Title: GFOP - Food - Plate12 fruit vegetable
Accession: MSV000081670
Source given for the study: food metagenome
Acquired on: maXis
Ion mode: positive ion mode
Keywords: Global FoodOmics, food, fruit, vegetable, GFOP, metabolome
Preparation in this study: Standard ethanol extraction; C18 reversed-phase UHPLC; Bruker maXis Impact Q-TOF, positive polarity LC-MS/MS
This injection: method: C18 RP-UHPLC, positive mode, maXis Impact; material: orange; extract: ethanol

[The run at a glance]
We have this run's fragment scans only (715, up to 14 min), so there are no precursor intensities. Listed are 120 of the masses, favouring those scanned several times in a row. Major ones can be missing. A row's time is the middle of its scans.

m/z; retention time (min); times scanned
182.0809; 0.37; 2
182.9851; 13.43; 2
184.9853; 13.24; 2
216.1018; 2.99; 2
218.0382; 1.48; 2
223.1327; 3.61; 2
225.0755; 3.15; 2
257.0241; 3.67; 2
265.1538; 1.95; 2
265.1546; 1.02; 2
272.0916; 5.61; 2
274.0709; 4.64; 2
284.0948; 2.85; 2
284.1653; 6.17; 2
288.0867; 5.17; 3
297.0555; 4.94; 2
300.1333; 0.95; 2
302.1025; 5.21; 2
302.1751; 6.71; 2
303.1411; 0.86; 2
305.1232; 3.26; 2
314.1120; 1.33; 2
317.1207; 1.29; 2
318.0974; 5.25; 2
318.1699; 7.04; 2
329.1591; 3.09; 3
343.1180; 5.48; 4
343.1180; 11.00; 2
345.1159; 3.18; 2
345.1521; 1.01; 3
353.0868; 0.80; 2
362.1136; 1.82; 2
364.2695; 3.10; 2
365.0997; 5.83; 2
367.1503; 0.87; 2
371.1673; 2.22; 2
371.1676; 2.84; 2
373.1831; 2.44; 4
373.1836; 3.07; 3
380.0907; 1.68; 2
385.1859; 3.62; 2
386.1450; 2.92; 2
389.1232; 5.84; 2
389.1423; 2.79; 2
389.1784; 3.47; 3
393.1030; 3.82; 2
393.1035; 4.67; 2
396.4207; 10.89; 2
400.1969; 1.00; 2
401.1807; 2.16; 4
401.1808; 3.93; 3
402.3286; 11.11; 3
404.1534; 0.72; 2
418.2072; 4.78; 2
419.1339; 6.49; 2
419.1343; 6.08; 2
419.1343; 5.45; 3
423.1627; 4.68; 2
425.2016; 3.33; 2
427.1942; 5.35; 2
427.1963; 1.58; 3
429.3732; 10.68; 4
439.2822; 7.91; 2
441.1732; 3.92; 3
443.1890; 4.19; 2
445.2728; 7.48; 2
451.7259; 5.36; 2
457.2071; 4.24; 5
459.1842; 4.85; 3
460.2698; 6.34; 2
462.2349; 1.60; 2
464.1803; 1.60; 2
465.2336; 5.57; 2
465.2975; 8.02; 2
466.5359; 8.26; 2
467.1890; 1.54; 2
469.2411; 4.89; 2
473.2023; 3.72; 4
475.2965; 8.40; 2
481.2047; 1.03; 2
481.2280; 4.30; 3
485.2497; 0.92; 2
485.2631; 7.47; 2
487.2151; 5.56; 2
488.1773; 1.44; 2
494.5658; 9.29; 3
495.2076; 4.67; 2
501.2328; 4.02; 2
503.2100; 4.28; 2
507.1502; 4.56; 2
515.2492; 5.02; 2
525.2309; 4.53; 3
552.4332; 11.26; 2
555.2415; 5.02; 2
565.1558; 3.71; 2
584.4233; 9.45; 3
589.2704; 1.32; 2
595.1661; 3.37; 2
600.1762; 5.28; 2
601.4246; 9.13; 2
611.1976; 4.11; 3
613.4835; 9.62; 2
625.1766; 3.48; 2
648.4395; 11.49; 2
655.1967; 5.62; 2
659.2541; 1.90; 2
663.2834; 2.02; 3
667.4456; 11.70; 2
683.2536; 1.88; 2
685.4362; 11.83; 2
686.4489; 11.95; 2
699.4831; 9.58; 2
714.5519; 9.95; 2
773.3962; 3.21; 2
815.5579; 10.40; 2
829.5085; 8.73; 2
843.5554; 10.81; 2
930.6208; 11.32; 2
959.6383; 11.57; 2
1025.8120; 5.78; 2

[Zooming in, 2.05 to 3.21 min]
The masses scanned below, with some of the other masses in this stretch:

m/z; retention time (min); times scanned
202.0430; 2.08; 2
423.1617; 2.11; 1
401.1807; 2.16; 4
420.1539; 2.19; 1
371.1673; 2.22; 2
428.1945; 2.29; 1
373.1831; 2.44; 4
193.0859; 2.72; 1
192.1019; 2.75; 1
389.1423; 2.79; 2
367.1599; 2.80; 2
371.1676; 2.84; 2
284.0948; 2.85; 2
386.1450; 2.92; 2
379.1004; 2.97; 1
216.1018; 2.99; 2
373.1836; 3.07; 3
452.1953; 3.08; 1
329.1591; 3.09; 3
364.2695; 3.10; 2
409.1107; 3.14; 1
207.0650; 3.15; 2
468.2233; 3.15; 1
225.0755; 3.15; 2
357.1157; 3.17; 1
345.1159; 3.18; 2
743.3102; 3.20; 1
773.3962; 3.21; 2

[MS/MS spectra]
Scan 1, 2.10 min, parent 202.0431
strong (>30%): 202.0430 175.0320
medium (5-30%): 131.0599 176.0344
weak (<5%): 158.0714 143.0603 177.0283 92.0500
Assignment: Neutral formula C10H7N3S ([M+H]+); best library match Thiabendazole, SMILES c1ccc2[nH]c(-c3cscn3)nc2c1.
Peaks: 202.0430 C10H8N3S+ precursor; 175.0320 C9H7N2S+; 158.0714 C9H8N3+; 143.0603 C9H7N2+; 131.0599 C8H7N2+; 92.0500 C6H6N+

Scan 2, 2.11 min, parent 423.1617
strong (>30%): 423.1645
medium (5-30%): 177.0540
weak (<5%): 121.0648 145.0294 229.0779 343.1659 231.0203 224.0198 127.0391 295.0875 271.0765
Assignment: C19H28NaO9+; most likely C19H28O9 as [M+Na]+. No structure assigned. This ion alone may not settle the call.
Peaks: 423.1645 C19H28NaO9+ precursor; 177.0540 C10H9O3+; 127.0391 C6H7O3+; 121.0648 C8H9O+

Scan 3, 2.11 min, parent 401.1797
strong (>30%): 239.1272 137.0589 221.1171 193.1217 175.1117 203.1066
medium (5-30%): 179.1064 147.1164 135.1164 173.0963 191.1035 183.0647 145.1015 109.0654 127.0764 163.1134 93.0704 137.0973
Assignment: Elutes with scan 2, and the two masses fit one molecule, C19H28O9, as [M+Na]+ there and [M+H]+ here. That would make the ion C19H29O9+.
Peaks: 239.1272 C13H19O4+; 221.1171 C13H17O3+; 203.1066 C13H15O2+; 193.1217 C12H17O2+; 183.0647 C9H11O4+; 179.1064 C11H15O2+; 175.1117 C12H15O+; 173.0963 C12H13O+; 147.1164 C11H15+; 145.1015 C11H13+; 137.0589 C8H9O2+; 135.1164 C10H15+; 109.0654 C7H9O+; 93.0704 C7H9+

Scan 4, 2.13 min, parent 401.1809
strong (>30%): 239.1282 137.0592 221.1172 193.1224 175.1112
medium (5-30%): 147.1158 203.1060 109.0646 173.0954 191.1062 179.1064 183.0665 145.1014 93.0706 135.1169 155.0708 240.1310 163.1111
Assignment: Appears at about the same time as scan 2, and the two masses fit one molecule, C19H28O9, as [M+Na]+ there and [M+H]+ here. The ion is then C19H29O9+.
Peaks: 239.1282 C13H19O4+; 221.1172 C13H17O3+; 203.1060 C13H15O2+; 193.1224 C12H17O2+; 191.1062 C12H15O2+; 179.1064 C11H15O2+; 175.1112 C12H15O+; 173.0954 C12H13O+; 163.1111 C11H15O+; 155.0708 C8H11O3+; 147.1158 C11H15+; 145.1014 C11H13+; 137.0592 C8H9O2+; 135.1169 C10H15+; 109.0646 C7H9O+; 93.0706 C7H9+

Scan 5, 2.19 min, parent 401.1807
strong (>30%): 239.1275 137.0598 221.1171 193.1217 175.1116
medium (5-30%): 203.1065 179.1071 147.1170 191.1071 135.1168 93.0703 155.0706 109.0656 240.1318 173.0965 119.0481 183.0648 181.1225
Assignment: Appears at about the same time as scan 2, and together they fit one molecule, C19H28O9, as [M+Na]+ there and [M+H]+ here. The ion is then C19H29O9+.
Peaks: 239.1275 C13H19O4+; 221.1171 C13H17O3+; 203.1065 C13H15O2+; 193.1217 C12H17O2+; 191.1071 C12H15O2+; 183.0648 C9H11O4+; 181.1225 C11H17O2+; 179.1071 C11H15O2+; 175.1116 C12H15O+; 173.0965 C12H13O+; 155.0706 C8H11O3+; 147.1170 C11H15+; 137.0598 C8H9O2+; 135.1168 C10H15+; 119.0481 C8H7O+; 109.0656 C7H9O+; 93.0703 C7H9+

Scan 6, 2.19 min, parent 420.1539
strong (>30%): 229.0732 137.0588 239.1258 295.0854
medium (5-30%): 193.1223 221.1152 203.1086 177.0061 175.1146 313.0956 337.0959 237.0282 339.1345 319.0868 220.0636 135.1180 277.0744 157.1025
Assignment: Not annotated.

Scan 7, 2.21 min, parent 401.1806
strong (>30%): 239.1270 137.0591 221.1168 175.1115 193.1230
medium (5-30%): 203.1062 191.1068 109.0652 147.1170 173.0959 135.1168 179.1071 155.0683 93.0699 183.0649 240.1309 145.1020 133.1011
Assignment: Elutes with scan 2, and the two masses fit one molecule, C19H28O9, as [M+Na]+ there and [M+H]+ here. That would make the ion C19H29O9+.
Peaks: 239.1270 C13H19O4+; 221.1168 C13H17O3+; 203.1062 C13H15O2+; 193.1230 C12H17O2+; 191.1068 C12H15O2+; 183.0649 C9H11O4+; 179.1071 C11H15O2+; 175.1115 C12H15O+; 173.0959 C12H13O+; 147.1170 C11H15+; 145.1020 C11H13+; 137.0591 C8H9O2+; 135.1168 C10H15+; 133.1011 C10H13+; 109.0652 C7H9O+; 93.0699 C7H9+

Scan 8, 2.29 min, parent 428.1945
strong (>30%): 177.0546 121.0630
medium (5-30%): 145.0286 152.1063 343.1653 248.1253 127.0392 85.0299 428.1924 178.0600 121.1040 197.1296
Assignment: Small ions: 127.0392 C6H7O3+. Tentative formulas, best first: C24H27N3NaO3+, score 0.17.

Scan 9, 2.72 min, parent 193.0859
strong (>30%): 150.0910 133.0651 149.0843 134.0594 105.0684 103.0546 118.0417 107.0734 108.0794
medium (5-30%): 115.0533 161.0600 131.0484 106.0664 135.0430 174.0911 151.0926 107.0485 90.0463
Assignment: Ion formula C11H13O3+; adduct and structure open.

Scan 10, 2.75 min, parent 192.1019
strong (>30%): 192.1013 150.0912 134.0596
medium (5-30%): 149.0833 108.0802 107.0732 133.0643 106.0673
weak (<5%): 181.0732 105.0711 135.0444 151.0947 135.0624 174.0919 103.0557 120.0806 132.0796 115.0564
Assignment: Ion formula C11H14NO2+; adduct and structure open. Class: Pyridines and derivatives.
Peaks: 192.1013 C11H14NO2+ precursor; 174.0919 C11H12NO+; 150.0912 C9H12NO+; 149.0833 C9H11NO+•; 135.0444 C8H7O2+; 134.0596 C8H8NO+; 133.0643 C9H9O+; 120.0806 C8H10N+; 108.0802 C7H10N+; 107.0732 C7H9N+•

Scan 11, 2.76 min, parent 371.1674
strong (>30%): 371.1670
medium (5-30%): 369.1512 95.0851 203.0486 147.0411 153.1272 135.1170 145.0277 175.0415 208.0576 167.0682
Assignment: Ion formula probably C16H28NaO8+.
Peaks: 371.1670 C16H28NaO8+ precursor; 167.0682 C7H12NaO3+; 153.1272 C10H17O+; 147.0411 C7H8NaO2+; 145.0277 C9H5O2+; 135.1170 C10H15+; 95.0851 C7H11+

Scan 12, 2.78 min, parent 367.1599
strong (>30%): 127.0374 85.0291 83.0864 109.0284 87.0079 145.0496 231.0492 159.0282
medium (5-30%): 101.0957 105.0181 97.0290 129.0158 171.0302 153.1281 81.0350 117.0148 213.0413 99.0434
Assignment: C15H27O10+; most likely C15H26O10 as [M+H]+. No structure assigned. Class: Fatty Acyls.
Peaks: 159.0282 C6H7O5+; 153.1281 C10H17O+; 145.0496 C6H9O4+; 109.0284 C6H5O2+; 105.0181 C3H5O4+; 101.0957 C6H13O+; 99.0434 C5H7O2+; 97.0290 C5H5O2+; 87.0079 C3H3O3+; 85.0291 C4H5O2+; 83.0864 C6H11+

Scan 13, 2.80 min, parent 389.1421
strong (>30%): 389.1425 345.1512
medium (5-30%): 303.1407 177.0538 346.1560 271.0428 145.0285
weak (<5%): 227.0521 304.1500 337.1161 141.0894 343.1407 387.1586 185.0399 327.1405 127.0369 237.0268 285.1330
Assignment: Elutes with scan 12, and the two masses fit one molecule, C15H26O10, as [M+H]+ there and [M+Na]+ here. That would make the ion C15H26NaO10+.
Peaks: 389.1425 C15H26NaO10+ precursor; 345.1512 C14H26NaO8+; 327.1405 C14H24NaO7+; 303.1407 C12H24NaO7+; 285.1330 C14H21O6+; 271.0428 C9H12NaO8+; 227.0521 C8H12NaO6+; 177.0538 C10H9O3+; 145.0285 C9H5O2+; 141.0894 C6H14NaO2+; 127.0369 C4H8NaO3+

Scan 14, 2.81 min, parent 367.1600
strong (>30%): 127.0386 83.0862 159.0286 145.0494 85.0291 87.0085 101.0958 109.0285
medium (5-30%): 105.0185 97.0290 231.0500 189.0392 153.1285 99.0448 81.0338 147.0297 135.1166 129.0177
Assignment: C15H27O10+; most likely C15H26O10 as [M+H]+. No structure assigned. Class: Fatty Acyls.
Peaks: 189.0392 C7H9O6+; 159.0286 C6H7O5+; 147.0297 C5H7O5+; 145.0494 C6H9O4+; 135.1166 C10H15+; 129.0177 C5H5O4+; 127.0386 C6H7O3+; 109.0285 C6H5O2+; 105.0185 C3H5O4+; 101.0958 C6H13O+; 99.0448 C5H7O2+; 97.0290 C5H5O2+; 87.0085 C3H3O3+; 85.0291 C4H5O2+; 83.0862 C6H11+; 81.0338 C5H5O+

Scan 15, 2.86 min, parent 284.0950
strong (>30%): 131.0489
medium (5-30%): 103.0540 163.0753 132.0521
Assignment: Ion formula C13H18NO4S+; adduct and structure open. Class: Carboxylic acids and derivatives.
Peaks: 163.0753 C10H11O2+; 131.0489 C9H7O+; 103.0540 C8H7+

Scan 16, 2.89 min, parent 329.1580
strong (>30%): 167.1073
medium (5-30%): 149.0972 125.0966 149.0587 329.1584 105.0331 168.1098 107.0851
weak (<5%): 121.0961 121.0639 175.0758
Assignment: Ion formula probably C15H22N4NaO3+. This ion alone may not settle the call.
Peaks: 329.1584 C15H22N4NaO3+ precursor; 167.1073 C10H15O2+; 125.0966 C8H13O+; 121.0639 C8H9O+; 107.0851 C8H11+; 105.0331 C7H5O+

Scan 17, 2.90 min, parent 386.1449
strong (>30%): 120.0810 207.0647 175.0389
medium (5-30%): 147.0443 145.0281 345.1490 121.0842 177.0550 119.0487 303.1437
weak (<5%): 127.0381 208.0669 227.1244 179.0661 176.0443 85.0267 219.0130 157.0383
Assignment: Ion formula probably C17H24NO9+.
Peaks: 303.1437 C14H23O7+; 207.0647 C11H11O4+; 177.0550 C10H9O3+; 175.0389 C10H7O3+; 147.0443 C9H7O2+; 145.0281 C9H5O2+; 120.0810 C8H10N+; 119.0487 C8H7O+

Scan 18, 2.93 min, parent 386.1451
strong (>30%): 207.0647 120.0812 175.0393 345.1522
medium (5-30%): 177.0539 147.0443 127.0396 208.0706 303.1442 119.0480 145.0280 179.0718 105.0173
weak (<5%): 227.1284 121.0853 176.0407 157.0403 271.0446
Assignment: Ion formula probably C17H24NO9+.
Peaks: 303.1442 C14H23O7+; 227.1284 C12H19O4+; 207.0647 C11H11O4+; 177.0539 C10H9O3+; 175.0393 C10H7O3+; 147.0443 C9H7O2+; 145.0280 C9H5O2+; 127.0396 C6H7O3+; 120.0812 C8H10N+; 105.0173 C3H5O4+

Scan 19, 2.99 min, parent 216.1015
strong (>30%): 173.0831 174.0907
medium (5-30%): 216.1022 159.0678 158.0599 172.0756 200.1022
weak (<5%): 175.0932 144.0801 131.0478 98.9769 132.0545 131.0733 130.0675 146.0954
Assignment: C13H14NO2+; most likely C13H13NO2 as [M+H]+. No structure assigned.
Structure candidates for C13H13NO2 [M+H]+, most likely first: CC(=O)Cc1cc(=O)c2ccccc2n1C (in silico) 0.18; not listed 0.82
Peaks: 216.1022 C13H14NO2+ precursor; 174.0907 C11H12NO+; 173.0831 C11H11NO+•; 172.0756 C11H10NO+; 158.0599 C10H8NO+; 144.0801 C10H10N+

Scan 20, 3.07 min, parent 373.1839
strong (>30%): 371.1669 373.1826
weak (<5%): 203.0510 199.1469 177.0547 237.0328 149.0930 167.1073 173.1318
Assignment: Tentative formulas, best first: C16H30NaO8+, score 0.31.

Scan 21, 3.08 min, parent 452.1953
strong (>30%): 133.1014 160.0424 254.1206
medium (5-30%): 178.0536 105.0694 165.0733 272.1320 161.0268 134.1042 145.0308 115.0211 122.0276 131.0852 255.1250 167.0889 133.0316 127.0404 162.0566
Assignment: Ion formula probably C19H34NO9S+.
Peaks: 272.1320 C13H22NO3S+; 254.1206 C13H20NO2S+; 178.0536 C6H12NO3S+; 167.0889 C10H15S+; 165.0733 C10H13S+; 161.0268 C6H9O3S+; 160.0424 C6H10NO2S+; 145.0308 C6H9O2S+; 133.1014 C10H13+; 133.0316 C5H9O2S+; 131.0852 C10H11+; 122.0276 C3H8NO2S+; 115.0211 C5H7OS+; 105.0694 C8H9+

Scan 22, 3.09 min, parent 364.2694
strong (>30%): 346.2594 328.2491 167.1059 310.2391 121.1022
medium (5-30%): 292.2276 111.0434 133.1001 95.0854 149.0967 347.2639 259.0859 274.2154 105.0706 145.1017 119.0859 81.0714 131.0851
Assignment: C18H38NO6+; most likely C18H37NO6 as [M+H]+. No structure assigned.
Structure candidates for C18H37NO6 [M+H]+, most likely first: OCCCC(O)CCCCCCCCC(O)C1NC(CO)C(O)C1O 0.22; OCCCC(O)C(O)CCCCCCCCC1NC(CO)C(O)C1O 0.03; OCCCCC(O)CCC(O)CCCCCC1NC(CO)C(O)C1O (in silico) 0.03; OCCCCC(O)CCCCCCCC(O)C1NC(CO)C(O)C1O (in silico) 0.03; not listed 0.69
Peaks: 346.2594 C18H36NO5+; 328.2491 C18H34NO4+; 292.2276 C18H30NO2+; 274.2154 C18H28NO+; 167.1059 C10H15O2+; 149.0967 C10H13O+; 145.1017 C11H13+; 131.0851 C10H11+; 119.0859 C9H11+; 111.0434 C6H7O2+; 105.0706 C8H9+; 95.0854 C7H11+

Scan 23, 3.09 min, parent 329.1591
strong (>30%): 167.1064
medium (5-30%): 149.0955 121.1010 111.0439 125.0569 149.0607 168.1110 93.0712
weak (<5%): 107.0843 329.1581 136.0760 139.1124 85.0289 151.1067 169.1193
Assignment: Ion formula C16H25O7+; adduct and structure open.
Peaks: 329.1581 C16H25O7+ precursor; 167.1064 C10H15O2+; 149.0955 C10H13O+; 121.1010 C9H13+; 111.0439 C6H7O2+

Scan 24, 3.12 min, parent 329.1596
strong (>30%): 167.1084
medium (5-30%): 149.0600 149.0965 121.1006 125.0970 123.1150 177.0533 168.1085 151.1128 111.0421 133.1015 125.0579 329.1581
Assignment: Ion formula C16H25O7+; adduct and structure open. This scan alone may not settle the call. Some main peaks are unassigned, so the spectrum may be mixed.

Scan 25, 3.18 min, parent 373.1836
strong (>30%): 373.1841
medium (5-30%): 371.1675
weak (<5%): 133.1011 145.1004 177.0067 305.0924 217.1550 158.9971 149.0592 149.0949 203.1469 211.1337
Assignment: Small ions: 145.1004 C11H13+, 133.1011 C10H13+.

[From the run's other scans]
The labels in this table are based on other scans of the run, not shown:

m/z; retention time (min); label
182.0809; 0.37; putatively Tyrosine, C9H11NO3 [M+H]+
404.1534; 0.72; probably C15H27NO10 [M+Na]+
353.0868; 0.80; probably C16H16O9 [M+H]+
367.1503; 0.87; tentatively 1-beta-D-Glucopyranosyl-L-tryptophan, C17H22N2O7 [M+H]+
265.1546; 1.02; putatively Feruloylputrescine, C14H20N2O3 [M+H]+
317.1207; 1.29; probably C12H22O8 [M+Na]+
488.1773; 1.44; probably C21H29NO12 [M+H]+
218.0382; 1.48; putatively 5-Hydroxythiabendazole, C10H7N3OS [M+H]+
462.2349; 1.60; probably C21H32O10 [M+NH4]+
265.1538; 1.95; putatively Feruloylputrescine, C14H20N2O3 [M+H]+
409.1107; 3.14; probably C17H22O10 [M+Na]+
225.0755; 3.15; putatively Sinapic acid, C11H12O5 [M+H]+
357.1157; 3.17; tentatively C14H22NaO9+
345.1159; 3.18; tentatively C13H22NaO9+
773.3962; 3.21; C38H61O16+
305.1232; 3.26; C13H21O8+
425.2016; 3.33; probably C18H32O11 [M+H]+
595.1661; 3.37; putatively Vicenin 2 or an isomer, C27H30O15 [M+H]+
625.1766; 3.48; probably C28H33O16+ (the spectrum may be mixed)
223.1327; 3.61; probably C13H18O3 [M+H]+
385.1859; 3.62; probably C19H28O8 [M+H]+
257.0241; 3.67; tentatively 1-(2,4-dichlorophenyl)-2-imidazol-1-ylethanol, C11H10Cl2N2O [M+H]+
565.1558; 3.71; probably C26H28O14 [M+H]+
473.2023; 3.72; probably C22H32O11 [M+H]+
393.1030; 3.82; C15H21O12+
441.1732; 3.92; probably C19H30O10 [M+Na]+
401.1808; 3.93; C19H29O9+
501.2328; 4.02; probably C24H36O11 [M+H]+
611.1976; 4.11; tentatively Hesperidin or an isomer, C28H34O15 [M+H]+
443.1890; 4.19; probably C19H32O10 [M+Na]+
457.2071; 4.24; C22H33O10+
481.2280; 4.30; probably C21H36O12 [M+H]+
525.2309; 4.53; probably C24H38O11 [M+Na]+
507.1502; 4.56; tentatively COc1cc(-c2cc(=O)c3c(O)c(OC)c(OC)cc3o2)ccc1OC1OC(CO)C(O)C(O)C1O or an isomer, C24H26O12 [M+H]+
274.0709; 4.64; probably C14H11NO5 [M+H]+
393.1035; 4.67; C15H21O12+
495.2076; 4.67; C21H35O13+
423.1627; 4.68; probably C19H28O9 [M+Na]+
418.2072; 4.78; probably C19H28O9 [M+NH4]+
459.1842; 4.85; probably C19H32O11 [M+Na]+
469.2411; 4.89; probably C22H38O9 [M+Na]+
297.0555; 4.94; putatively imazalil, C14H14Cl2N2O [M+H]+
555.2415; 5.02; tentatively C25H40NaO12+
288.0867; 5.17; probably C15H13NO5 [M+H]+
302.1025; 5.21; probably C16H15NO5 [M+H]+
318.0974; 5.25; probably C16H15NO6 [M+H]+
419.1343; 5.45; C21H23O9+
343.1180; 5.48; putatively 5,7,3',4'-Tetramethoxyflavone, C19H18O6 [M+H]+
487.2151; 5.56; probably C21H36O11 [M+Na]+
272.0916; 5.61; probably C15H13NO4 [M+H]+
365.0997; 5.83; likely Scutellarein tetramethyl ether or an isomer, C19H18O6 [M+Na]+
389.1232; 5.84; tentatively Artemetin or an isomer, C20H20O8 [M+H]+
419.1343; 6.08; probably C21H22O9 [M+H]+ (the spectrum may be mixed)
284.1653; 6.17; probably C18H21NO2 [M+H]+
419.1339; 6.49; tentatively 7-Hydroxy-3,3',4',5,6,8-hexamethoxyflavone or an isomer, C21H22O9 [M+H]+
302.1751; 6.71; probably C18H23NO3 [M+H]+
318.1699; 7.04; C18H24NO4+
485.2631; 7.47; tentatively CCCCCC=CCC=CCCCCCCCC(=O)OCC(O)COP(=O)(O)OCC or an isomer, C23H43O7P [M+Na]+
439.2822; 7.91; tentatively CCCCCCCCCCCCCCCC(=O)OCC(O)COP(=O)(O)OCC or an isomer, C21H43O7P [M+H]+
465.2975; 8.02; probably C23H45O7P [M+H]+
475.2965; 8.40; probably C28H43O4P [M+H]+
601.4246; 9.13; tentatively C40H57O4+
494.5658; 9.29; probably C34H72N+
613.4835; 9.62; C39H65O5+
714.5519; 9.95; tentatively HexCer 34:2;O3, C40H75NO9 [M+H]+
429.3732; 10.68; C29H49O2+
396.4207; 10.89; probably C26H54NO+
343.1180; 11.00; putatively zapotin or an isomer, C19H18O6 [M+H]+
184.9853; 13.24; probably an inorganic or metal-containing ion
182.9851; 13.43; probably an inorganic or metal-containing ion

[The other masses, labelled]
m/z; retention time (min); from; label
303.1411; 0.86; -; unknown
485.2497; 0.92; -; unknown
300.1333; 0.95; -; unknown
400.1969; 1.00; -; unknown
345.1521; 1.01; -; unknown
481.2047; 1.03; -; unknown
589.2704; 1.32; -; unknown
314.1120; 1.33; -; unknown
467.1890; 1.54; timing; probably [M+Na]+ of the molecule that gives 462.2349 (C21H32O10)
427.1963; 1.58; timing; probably [M+H-H2O]+ of the molecule that gives 462.2349 (C21H32O10)
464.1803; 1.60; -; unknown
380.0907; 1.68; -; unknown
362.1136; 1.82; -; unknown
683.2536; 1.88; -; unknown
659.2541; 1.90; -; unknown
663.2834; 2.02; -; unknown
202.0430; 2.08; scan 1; putatively Thiabendazole, C10H7N3S [M+H]+
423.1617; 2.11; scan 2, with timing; probably [M+Na]+ of the molecule that gives 401.1807 (C19H28O9)
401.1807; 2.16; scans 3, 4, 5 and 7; probably C19H28O9 [M+H]+
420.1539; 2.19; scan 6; unknown
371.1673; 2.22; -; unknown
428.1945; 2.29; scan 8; unknown
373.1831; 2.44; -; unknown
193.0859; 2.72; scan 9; probably C11H13O3+
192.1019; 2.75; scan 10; C11H14NO2+
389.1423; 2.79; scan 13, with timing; probably [M+Na]+ of the molecule that gives 367.1599 (C15H26O10)
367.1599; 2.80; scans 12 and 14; probably C15H26O10 [M+H]+
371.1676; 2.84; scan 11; tentatively C16H28NaO8+
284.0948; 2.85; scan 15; C13H18NO4S+
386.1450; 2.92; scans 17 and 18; tentatively C17H24NO9+
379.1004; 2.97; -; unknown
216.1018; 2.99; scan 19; probably C13H13NO2 [M+H]+
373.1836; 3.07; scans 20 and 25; unknown
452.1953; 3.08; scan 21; tentatively C19H34NO9S+
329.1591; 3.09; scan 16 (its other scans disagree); tentatively C15H22N4NaO3+
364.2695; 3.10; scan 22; probably C18H37NO6 [M+H]+
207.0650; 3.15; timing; probably [M+H-H2O]+ of the molecule that gives 225.0755 (putatively Sinapic acid)
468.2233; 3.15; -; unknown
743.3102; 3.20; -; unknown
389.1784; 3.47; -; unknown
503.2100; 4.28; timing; probably [M+Na]+ of the molecule that gives 481.2280 (C21H36O12)
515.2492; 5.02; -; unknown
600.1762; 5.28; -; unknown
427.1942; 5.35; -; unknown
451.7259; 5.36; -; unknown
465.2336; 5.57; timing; probably [M+H]+ of the molecule that gives 487.2151 (C21H36O11)
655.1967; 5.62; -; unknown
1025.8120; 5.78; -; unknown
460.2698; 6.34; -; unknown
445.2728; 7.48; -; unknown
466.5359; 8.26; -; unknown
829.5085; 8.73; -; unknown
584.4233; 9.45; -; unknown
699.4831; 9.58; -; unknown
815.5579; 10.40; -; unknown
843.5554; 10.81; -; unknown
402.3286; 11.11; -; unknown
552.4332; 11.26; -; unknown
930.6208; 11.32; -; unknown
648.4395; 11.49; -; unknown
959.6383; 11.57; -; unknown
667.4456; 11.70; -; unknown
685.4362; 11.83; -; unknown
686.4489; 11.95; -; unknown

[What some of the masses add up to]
- At 1.60 min, 3 masses probably come from one molecule, C21H32O10: 462.2349 [M+NH4]+, 467.1890 [M+Na]+ and 427.1963 [M+H-H2O]+.
- At 2.16 min, 2 masses probably come from one molecule, C19H28O9: 401.1807 [M+H]+ and 423.1617 [M+Na]+.
- At 2.80 min, 2 masses probably come from one molecule, C15H26O10: 367.1599 [M+H]+ and 389.1423 [M+Na]+.
- At 3.15 min, 2 masses probably come from one molecule, putatively Sinapic acid (C11H12O5): 225.0755 [M+H]+ and 207.0650 [M+H-H2O]+.
- At 4.30 min, 2 masses probably come from one molecule, C21H36O12: 481.2280 [M+H]+ and 503.2100 [M+Na]+.
- At 5.56 min, 2 masses probably come from one molecule, C21H36O11: 487.2151 [M+Na]+ and 465.2336 [M+H]+.